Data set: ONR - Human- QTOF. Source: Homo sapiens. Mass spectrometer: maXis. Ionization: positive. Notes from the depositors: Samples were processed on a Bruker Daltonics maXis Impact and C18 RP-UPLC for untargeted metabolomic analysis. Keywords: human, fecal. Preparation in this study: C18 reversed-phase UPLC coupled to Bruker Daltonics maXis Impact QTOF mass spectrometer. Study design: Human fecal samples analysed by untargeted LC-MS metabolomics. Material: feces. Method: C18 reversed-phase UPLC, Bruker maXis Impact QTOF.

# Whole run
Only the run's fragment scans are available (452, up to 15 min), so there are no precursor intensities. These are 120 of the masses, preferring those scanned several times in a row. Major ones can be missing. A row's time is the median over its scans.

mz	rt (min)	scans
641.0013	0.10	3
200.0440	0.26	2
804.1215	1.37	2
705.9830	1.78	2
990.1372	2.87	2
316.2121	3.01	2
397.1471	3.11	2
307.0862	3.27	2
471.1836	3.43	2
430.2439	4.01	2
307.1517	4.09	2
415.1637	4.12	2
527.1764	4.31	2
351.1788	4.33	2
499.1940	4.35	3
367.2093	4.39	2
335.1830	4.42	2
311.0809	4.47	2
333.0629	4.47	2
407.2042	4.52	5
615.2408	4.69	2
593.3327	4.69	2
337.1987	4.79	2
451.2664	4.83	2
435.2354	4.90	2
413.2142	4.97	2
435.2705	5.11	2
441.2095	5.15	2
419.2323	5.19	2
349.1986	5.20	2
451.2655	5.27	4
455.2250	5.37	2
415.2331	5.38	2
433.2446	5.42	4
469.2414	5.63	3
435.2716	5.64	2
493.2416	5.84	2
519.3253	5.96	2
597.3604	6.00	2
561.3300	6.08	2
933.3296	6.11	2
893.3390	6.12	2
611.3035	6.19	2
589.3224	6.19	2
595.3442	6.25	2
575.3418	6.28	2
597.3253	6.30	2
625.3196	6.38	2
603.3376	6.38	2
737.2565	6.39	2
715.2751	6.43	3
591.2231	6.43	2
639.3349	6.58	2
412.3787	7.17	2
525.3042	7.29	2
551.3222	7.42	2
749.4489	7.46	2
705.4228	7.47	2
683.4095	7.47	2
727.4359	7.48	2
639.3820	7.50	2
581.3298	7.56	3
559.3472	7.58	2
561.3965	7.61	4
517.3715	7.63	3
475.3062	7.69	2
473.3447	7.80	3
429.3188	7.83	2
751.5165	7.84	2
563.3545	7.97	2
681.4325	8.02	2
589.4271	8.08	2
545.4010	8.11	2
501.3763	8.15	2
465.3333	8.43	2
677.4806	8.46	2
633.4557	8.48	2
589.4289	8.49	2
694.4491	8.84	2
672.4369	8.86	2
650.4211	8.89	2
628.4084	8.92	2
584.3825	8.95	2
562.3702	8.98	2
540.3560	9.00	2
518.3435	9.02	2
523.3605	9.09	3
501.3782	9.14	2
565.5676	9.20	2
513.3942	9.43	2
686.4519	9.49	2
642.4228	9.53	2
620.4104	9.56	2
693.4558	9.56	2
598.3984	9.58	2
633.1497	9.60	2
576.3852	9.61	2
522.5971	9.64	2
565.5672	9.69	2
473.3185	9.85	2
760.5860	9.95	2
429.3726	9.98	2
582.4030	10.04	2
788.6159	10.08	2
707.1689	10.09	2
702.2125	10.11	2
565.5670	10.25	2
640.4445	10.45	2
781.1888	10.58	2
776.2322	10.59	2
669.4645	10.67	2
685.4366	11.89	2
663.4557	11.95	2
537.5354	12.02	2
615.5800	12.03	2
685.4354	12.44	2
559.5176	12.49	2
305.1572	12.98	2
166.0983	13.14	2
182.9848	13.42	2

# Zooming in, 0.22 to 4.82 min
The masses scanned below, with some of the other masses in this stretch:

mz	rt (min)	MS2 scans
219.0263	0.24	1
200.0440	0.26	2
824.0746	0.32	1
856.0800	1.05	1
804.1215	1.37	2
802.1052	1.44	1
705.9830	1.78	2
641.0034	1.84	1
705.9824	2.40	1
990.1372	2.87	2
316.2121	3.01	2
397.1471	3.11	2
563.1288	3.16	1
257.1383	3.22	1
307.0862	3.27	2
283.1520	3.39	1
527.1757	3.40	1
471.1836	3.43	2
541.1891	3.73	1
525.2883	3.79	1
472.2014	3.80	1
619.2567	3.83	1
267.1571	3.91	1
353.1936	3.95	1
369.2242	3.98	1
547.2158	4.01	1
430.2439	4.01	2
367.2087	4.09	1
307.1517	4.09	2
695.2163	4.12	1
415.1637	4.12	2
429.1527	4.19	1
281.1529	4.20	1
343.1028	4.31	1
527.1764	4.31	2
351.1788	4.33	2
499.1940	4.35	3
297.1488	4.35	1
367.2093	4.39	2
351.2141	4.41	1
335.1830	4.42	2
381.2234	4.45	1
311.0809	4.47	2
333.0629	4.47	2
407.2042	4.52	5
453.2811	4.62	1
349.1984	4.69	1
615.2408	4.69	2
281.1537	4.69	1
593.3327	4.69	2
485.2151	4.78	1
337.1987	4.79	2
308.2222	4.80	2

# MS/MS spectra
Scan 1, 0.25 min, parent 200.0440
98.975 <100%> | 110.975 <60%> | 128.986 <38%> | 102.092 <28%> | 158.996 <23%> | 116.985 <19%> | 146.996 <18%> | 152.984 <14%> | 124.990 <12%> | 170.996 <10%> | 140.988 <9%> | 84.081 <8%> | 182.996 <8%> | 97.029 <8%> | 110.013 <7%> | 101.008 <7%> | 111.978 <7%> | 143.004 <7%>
Likely calcium adduct ion: CaC4H13N2O3Na+.

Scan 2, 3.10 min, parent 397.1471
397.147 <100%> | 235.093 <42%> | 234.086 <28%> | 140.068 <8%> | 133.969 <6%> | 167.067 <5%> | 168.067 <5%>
Ion C17H26NaO9+, likely [M+Na]+ of C17H26O9; structure open. Likely class: Organooxygen compounds. This scan alone may not settle the call.
Peak assignments:
397.147 precursor
235.093 C11H16NaO4+
234.086 C11H15NaO4+•
167.067 C7H12NaO3+
Candidates for C17H26O9 [M+Na]+, with the chance of each:
Dihydrosyringin, COc1cc(CCCO)cc(OC)c1OC1OC(CO)C(O)C(O)C1O, p=0.48
not listed, p=0.52

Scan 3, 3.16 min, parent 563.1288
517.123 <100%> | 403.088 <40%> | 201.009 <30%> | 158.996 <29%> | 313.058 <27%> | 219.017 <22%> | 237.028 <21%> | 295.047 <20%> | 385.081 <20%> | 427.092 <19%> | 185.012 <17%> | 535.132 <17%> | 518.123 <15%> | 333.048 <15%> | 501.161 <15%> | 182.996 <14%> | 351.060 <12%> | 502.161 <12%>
Precursor loses CO to 535.132, CH2O2 to 517.123. No confident formula. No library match.

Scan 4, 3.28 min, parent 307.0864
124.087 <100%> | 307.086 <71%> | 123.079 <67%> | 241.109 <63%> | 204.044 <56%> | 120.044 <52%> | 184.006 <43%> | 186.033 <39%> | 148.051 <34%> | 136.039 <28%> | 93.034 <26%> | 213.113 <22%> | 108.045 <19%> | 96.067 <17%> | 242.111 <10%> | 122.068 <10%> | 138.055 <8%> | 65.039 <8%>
[M+H]+ of C13H14N4O3S, probably Cc1cc(C)nc(NS(=O)(=O)c2ccc(NC=O)cc2)n1.
Peak assignments:
307.086 precursor
241.109 C13H13N4O+
213.113 C12H13N4+
204.044 C6H10N3O3S+
186.033 C6H8N3O2S+ from *S(=O)(=O)Nc1nc(C)cc(C)n1
184.006 C7H6NO3S+ from *S(=O)(=O)c1ccc(NC=O)cc1
148.051 C7H6N3O+
138.055 C7H8NO2+
136.039 C7H6NO2+
124.087 C6H10N3+ from *Nc1nc(C)cc(C)n1
120.044 C7H6NO+ from *c1ccc(NC=O)cc1
108.045 C6H6NO+
93.034 C6H5O+
65.039 C5H5+
Candidates for C13H14N4O3S [M+H]+, with the chance of each:
Cc1cc(C)nc(NS(=O)(=O)c2ccc(NC=O)cc2)n1, p=0.72
not listed, p=0.28

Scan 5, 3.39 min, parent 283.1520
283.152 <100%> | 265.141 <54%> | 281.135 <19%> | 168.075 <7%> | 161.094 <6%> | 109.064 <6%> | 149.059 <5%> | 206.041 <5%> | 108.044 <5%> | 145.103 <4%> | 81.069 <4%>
Precursor loses H2O to 265.141. Ranked ion formulas (unconfirmed): C13H24NaO5+, score 0.42. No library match.

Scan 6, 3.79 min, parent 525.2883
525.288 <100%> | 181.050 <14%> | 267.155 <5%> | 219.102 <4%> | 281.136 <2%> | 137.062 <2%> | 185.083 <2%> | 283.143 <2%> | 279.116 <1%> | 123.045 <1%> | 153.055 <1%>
[M+Na]+ of C22H46O12, probably undecaethylene glycol, OCCOCCOCCOCCOCCOCCOCCOCCOCCOCCOCCO. Likely class: Organooxygen compounds. This ion alone may not settle the call.
Peak assignments:
525.288 precursor
219.102 C13H15O3+
181.050 C9H9O4+
153.055 C8H9O3+
123.045 C7H7O2+

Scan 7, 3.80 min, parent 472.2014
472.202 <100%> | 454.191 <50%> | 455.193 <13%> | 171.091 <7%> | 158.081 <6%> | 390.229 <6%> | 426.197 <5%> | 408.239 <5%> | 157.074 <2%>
Precursor loses H2O to 454.191, CH2O2 to 426.197. Fragments with one fitting formula: 171.091 C11H11N2+. Ranked ion formulas (unconfirmed): C23H30N5O4S+, score 0.11. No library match.

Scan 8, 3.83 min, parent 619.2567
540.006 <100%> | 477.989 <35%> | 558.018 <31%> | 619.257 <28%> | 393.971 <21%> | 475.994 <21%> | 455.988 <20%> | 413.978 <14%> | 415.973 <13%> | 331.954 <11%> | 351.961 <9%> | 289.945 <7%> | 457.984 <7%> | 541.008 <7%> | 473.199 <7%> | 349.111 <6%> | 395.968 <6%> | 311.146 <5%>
The ion is C26H44NaO15+. This ion alone may not settle the call. Much of the strong signal is not assigned to this ion.

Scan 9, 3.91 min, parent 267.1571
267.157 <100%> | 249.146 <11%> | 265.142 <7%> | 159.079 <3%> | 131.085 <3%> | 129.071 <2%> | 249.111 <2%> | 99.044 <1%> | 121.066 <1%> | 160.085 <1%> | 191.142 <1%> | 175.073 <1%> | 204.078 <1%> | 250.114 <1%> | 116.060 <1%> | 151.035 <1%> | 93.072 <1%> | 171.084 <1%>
[M+Na]+ of C13H24O4; a weak lead is Brassylic acid, O=C(O)CCCCCCCCCCCC(=O)O or something close to it. This scan alone may not settle the call.
Peak assignments:
267.157 precursor
249.146 C13H22NaO3+
191.142 C11H20NaO+
131.085 C10H11+
129.071 C10H9+
99.044 C5H7O2+
Candidates for C13H24O4 [M+Na]+, with the chance of each:
Brassylic acid, O=C(O)CCCCCCCCCCCC(=O)O, p=0.36
7-Megastigmene-3,5,6,9-tetraol, CC(O)C=CC1(O)C(C)(C)CC(O)CC1(C)O, p=0.03
not listed, p=0.61

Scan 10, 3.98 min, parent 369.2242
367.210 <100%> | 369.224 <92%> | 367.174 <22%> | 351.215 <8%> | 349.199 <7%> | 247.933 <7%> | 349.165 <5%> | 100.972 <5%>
Tentative composition C18H34NaO6+. This scan alone may not settle the call.

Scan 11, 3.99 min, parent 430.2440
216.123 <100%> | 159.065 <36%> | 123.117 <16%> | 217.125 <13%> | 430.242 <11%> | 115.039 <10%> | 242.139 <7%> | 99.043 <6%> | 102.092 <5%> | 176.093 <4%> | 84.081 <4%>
[M+H]+ of C21H35NO8, probably COC(=O)CCC(=O)OCCN1C(C)(C)CC(OC(=O)CCC(=O)OC)CC1(C)C.
Peak assignments:
430.242 precursor
242.139 C12H20NO4+
216.123 C10H18NO4+
176.093 C7H14NO4+
159.065 C7H11O4+ from *CCOC(=O)CCC(=O)OC
123.117 C9H15+
115.039 C5H7O3+ from *C(=O)CCC(=O)OC
102.092 C5H12NO+
99.043 C5H7O2+
84.081 C5H10N+ tetrahydropyridinium (piperidine type)
Candidates for C21H35NO8 [M+H]+, with the chance of each:
COC(=O)CCC(=O)OCCN1C(C)(C)CC(OC(=O)CCC(=O)OC)CC1(C)C, p=0.78
not listed, p=0.22

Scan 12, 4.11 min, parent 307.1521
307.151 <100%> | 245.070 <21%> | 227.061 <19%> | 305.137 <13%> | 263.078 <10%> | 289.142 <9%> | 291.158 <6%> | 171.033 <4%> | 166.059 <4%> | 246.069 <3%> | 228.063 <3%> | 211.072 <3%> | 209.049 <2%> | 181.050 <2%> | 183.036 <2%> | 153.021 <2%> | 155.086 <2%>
The ion is C15H24NaO5+. This scan alone may not settle the call.

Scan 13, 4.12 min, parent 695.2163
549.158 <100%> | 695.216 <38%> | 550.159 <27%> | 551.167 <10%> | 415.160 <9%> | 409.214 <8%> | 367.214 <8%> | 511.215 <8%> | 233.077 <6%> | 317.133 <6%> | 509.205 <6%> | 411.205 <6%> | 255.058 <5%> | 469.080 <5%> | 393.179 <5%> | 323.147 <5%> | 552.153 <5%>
Tentative composition C30H40NaO17+.
Peak assignments:
695.216 precursor
549.158 C24H30NaO13+
393.179 C17H29O10+
367.214 C20H31O6+
317.133 C25H17+
233.077 C11H14NaO4+

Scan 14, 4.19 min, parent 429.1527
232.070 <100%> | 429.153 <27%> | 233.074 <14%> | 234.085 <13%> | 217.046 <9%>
Tentatively COc1cc(C(O)C(CO)Oc2c(OC)cc(C=CCO)cc2OC)ccc1O (C21H26O8, [M+Na]+).
Peak assignments:
429.153 precursor
234.085 C11H15NaO4+•
232.070 C11H13NaO4+•
217.046 C10H10NaO4+
Candidates for C21H26O8 [M+Na]+, with the chance of each:
COc1cc(C(O)C(CO)Oc2c(OC)cc(C=CCO)cc2OC)ccc1O, p=0.58
COc1ccc(C(O)C(CO)Oc2c(OC)cc(C=CCO)cc2OC)cc1O, p=0.04
not listed, p=0.38

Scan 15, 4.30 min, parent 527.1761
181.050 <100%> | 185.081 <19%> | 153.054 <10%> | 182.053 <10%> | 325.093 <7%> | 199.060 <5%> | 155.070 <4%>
[M+H]+ of C24H30O13; a weak lead is COc1cc(C(=O)OCC2OC(Oc3cc(OC)c(OC)c(OC)c3)C(O)C(O)C2O)cc(OC)c1O or something close to it. Likely class: Tannins.
Peak assignments:
325.093 C15H17O8+
199.060 C9H11O5+
185.081 C9H13O4+
181.050 C9H9O4+
155.070 C8H11O3+
153.054 C8H9O3+
Candidates for C24H30O13 [M+H]+, with the chance of each:
COc1cc(C(=O)OCC2OC(Oc3cc(OC)c(OC)c(OC)c3)C(O)C(O)C2O)cc(OC)c1O, p=0.12
COc1cc(OC)c(OC2OC(COC(=O)c3cc(OC)c(O)c(OC)c3)C(O)C(O)C2O)c(OC)c1 (in silico), p=0.04
not listed, p=0.84

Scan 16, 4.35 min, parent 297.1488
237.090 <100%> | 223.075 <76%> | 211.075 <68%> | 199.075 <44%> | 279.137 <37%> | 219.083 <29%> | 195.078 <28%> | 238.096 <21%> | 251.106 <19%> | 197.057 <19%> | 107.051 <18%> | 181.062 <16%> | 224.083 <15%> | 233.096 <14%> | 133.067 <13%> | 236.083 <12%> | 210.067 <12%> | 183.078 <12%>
Ion C19H21O3+, likely [M+H]+ of C19H20O3; structure open.
Peak assignments:
279.137 C19H19O2+
251.106 C17H15O2+
237.090 C16H13O2+
236.083 C16H12O2+•
233.096 C17H13O+
224.083 C15H12O2+•
223.075 C15H11O2+
211.075 C14H11O2+
210.067 C14H10O2+•
199.075 C13H11O2+

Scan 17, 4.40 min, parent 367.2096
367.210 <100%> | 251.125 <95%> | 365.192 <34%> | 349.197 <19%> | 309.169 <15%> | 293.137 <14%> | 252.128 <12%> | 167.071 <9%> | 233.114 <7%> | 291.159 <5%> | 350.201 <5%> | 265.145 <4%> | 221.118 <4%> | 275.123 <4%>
Ion C18H32NaO6+, likely [M+Na]+ of C18H32O6; structure open.
Peak assignments:
367.210 precursor
349.197 C18H30NaO5+
293.137 C14H22NaO5+
265.145 C15H21O4+
251.125 C12H20NaO4+
233.114 C12H18NaO3+
167.071 C9H11O3+

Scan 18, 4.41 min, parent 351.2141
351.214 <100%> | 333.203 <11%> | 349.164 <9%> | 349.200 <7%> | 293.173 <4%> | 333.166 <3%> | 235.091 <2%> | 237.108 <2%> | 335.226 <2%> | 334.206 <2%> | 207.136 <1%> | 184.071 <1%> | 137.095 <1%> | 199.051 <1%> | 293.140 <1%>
Tentative composition C18H32NaO5+. This ion alone may not settle the call.

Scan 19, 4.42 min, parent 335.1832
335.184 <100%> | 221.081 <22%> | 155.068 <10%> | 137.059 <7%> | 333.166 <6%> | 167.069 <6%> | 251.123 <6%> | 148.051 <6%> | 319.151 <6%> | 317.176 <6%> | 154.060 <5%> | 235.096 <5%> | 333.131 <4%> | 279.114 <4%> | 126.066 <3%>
Tentative composition C17H28NaO5+. This scan alone may not settle the call.

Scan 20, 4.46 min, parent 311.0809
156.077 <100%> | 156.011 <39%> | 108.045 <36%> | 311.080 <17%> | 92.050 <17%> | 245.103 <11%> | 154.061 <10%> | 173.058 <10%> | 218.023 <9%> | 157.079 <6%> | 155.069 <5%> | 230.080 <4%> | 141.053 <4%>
[M+H]+ of C12H14N4O4S, probably Sulfadimethoxine, COc1cc(NS(=O)(=O)c2ccc(N)cc2)nc(OC)n1.
Peak assignments:
311.080 precursor
245.103 C12H13N4O2+
218.023 C6H8N3O4S+ from *S(=O)(=O)Nc1cc(OC)nc(OC)n1
156.077 C6H10N3O2+ from *Nc1cc(OC)nc(OC)n1
156.011 C6H6NO2S+ from *S(=O)(=O)c1ccc(N)cc1
154.061 C6H8N3O2+ from *Nc1cc(OC)nc(OC)n1
108.045 C6H6NO+
92.050 C6H6N+ from *c1ccc(N)cc1
Candidates for C12H14N4O4S [M+H]+, with the chance of each:
Sulfadimethoxine, COc1cc(NS(=O)(=O)c2ccc(N)cc2)nc(OC)n1, p=0.79
sulphamoprine, COc1cc(OC)nc(NS(=O)(=O)c2ccc(N)cc2)n1, p=0.09
Sulfadoxine, COc1ncnc(NS(=O)(=O)c2ccc(N)cc2)c1OC, p=0.05
not listed, p=0.07

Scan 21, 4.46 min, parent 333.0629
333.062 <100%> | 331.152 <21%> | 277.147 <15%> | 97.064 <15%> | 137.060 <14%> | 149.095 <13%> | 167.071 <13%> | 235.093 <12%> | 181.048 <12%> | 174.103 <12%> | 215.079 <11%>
Appears at about the same time as scan 20, and together they fit one molecule, C12H14N4O4S, as [M+H]+ there and [M+Na]+ here. So this ion is probably C12H14N4NaO4S+.
Peak assignments:
333.062 precursor
174.103 C10H12N3+
167.071 C9H11O3+
149.095 C10H13O+
137.060 C8H9O2+
97.064 C6H9O+

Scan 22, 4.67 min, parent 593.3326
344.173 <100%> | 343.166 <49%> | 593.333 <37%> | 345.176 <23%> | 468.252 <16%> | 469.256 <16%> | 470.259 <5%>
Ion C33H45N4O6+, likely [M+H]+ of C33H44N4O6; structure open.
Peak assignments:
593.333 precursor
469.256 C28H37O6+
343.166 C19H23N2O4+
Candidates for C33H44N4O6 [M+H]+, with the chance of each:
CCC1=C(C)C(Cc2[nH]c(C=C3N=C(CC4NC(=O)C(C)C4CC)C(C)=C3CCC(=O)O)c(CCC(=O)O)c2C)NC1=O (in silico), p=0.16
not listed, p=0.84

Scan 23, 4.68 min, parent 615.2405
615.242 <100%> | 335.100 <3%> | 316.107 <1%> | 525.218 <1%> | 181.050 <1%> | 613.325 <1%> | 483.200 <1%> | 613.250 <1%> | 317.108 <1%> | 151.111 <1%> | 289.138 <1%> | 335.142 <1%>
Precursor loses C5H8O4 to 483.200. Ranked ion formulas (unconfirmed): C27H39N2O14+, score 0.08. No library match.

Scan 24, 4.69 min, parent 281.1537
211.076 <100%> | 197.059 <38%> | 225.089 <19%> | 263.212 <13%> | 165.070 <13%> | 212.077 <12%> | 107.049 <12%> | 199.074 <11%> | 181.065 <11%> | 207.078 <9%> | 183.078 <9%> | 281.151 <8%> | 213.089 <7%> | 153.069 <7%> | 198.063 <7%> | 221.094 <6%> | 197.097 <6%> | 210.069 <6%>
Ion C19H21O2+, likely [M+H]+ of C19H20O2; structure open.
Peak assignments:
281.151 precursor
211.076 C14H11O2+
197.097 C14H13O+
197.059 C13H9O2+
181.065 C13H9O+
165.070 C13H9+
153.069 C12H9+
107.049 C7H7O+

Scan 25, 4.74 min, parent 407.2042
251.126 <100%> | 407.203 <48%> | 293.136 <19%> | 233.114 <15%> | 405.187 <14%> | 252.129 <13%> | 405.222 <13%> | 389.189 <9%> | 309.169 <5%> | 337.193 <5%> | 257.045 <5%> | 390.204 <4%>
Tentative composition C20H32NaO7+.
Peak assignments:
407.203 precursor
251.126 C12H20NaO4+
233.114 C12H18NaO3+

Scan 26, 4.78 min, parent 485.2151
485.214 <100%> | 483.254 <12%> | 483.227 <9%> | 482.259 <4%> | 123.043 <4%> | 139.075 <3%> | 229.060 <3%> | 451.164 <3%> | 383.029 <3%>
The ion is C25H34NaO8+. This ion alone may not settle the call.

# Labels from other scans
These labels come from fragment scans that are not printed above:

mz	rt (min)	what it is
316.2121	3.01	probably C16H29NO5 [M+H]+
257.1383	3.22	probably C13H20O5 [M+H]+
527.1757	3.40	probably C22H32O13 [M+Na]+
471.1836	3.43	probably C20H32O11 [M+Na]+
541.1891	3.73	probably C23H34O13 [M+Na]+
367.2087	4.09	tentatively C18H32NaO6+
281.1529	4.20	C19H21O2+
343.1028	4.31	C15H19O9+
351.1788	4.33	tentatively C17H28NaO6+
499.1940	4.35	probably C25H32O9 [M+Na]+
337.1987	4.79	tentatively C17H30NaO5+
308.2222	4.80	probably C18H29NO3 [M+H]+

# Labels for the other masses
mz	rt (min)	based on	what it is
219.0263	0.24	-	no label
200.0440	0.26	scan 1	probably a calcium adduct ion
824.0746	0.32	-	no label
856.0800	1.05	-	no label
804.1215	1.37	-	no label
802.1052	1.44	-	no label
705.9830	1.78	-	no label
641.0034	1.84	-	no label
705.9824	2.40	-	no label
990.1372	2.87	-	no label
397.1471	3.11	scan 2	probably C17H26O9 [M+Na]+
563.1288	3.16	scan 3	no label
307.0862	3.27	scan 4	likely Cc1cc(C)nc(NS(=O)(=O)c2ccc(NC=O)cc2)n1, C13H14N4O3S [M+H]+
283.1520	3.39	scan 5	no label
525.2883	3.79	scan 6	likely undecaethylene glycol, C22H46O12 [M+Na]+, usually a lab contaminant
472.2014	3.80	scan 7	no label
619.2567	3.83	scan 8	probably C26H44NaO15+ (the spectrum may be mixed)
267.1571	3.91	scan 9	tentatively Brassylic acid or an isomer, C13H24O4 [M+Na]+, usually a lab contaminant
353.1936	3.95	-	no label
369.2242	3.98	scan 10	tentatively C18H34NaO6+
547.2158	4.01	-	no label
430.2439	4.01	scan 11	likely COC(=O)CCC(=O)OCCN1C(C)(C)CC(OC(=O)CCC(=O)OC)CC1(C)C, C21H35NO8 [M+H]+, usually a lab contaminant
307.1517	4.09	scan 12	probably C15H24NaO5+
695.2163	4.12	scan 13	tentatively C30H40NaO17+
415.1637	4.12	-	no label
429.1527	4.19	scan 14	tentatively COc1cc(C(O)C(CO)Oc2c(OC)cc(C=CCO)cc2OC)ccc1O, C21H26O8 [M+Na]+
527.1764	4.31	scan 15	tentatively COc1cc(C(=O)OCC2OC(Oc3cc(OC)c(OC)c(OC)c3)C(O)C(O)C2O)cc(OC)c1O or an isomer, C24H30O13 [M+H]+
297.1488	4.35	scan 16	probably C19H20O3 [M+H]+
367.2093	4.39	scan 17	probably C18H32O6 [M+Na]+
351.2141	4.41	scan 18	tentatively C18H32NaO5+
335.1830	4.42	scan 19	tentatively C17H28NaO5+
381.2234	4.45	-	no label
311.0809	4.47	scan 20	likely Sulfadimethoxine, C12H14N4O4S [M+H]+, often an added standard
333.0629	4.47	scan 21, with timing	probably [M+Na]+ of the molecule that gives 311.0809 (likely Sulfadimethoxine), often an added standard
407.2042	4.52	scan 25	tentatively C20H32NaO7+
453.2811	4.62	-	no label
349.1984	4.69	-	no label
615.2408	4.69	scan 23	no label
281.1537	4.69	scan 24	probably C19H20O2 [M+H]+
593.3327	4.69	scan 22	probably C33H44N4O6 [M+H]+
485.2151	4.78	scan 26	probably C25H34NaO8+

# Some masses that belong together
- At 4.47 min, 2 masses probably come from one molecule, likely Sulfadimethoxine (C12H14N4O4S), often an added standard: 311.0809 [M+H]+ and 333.0629 [M+Na]+.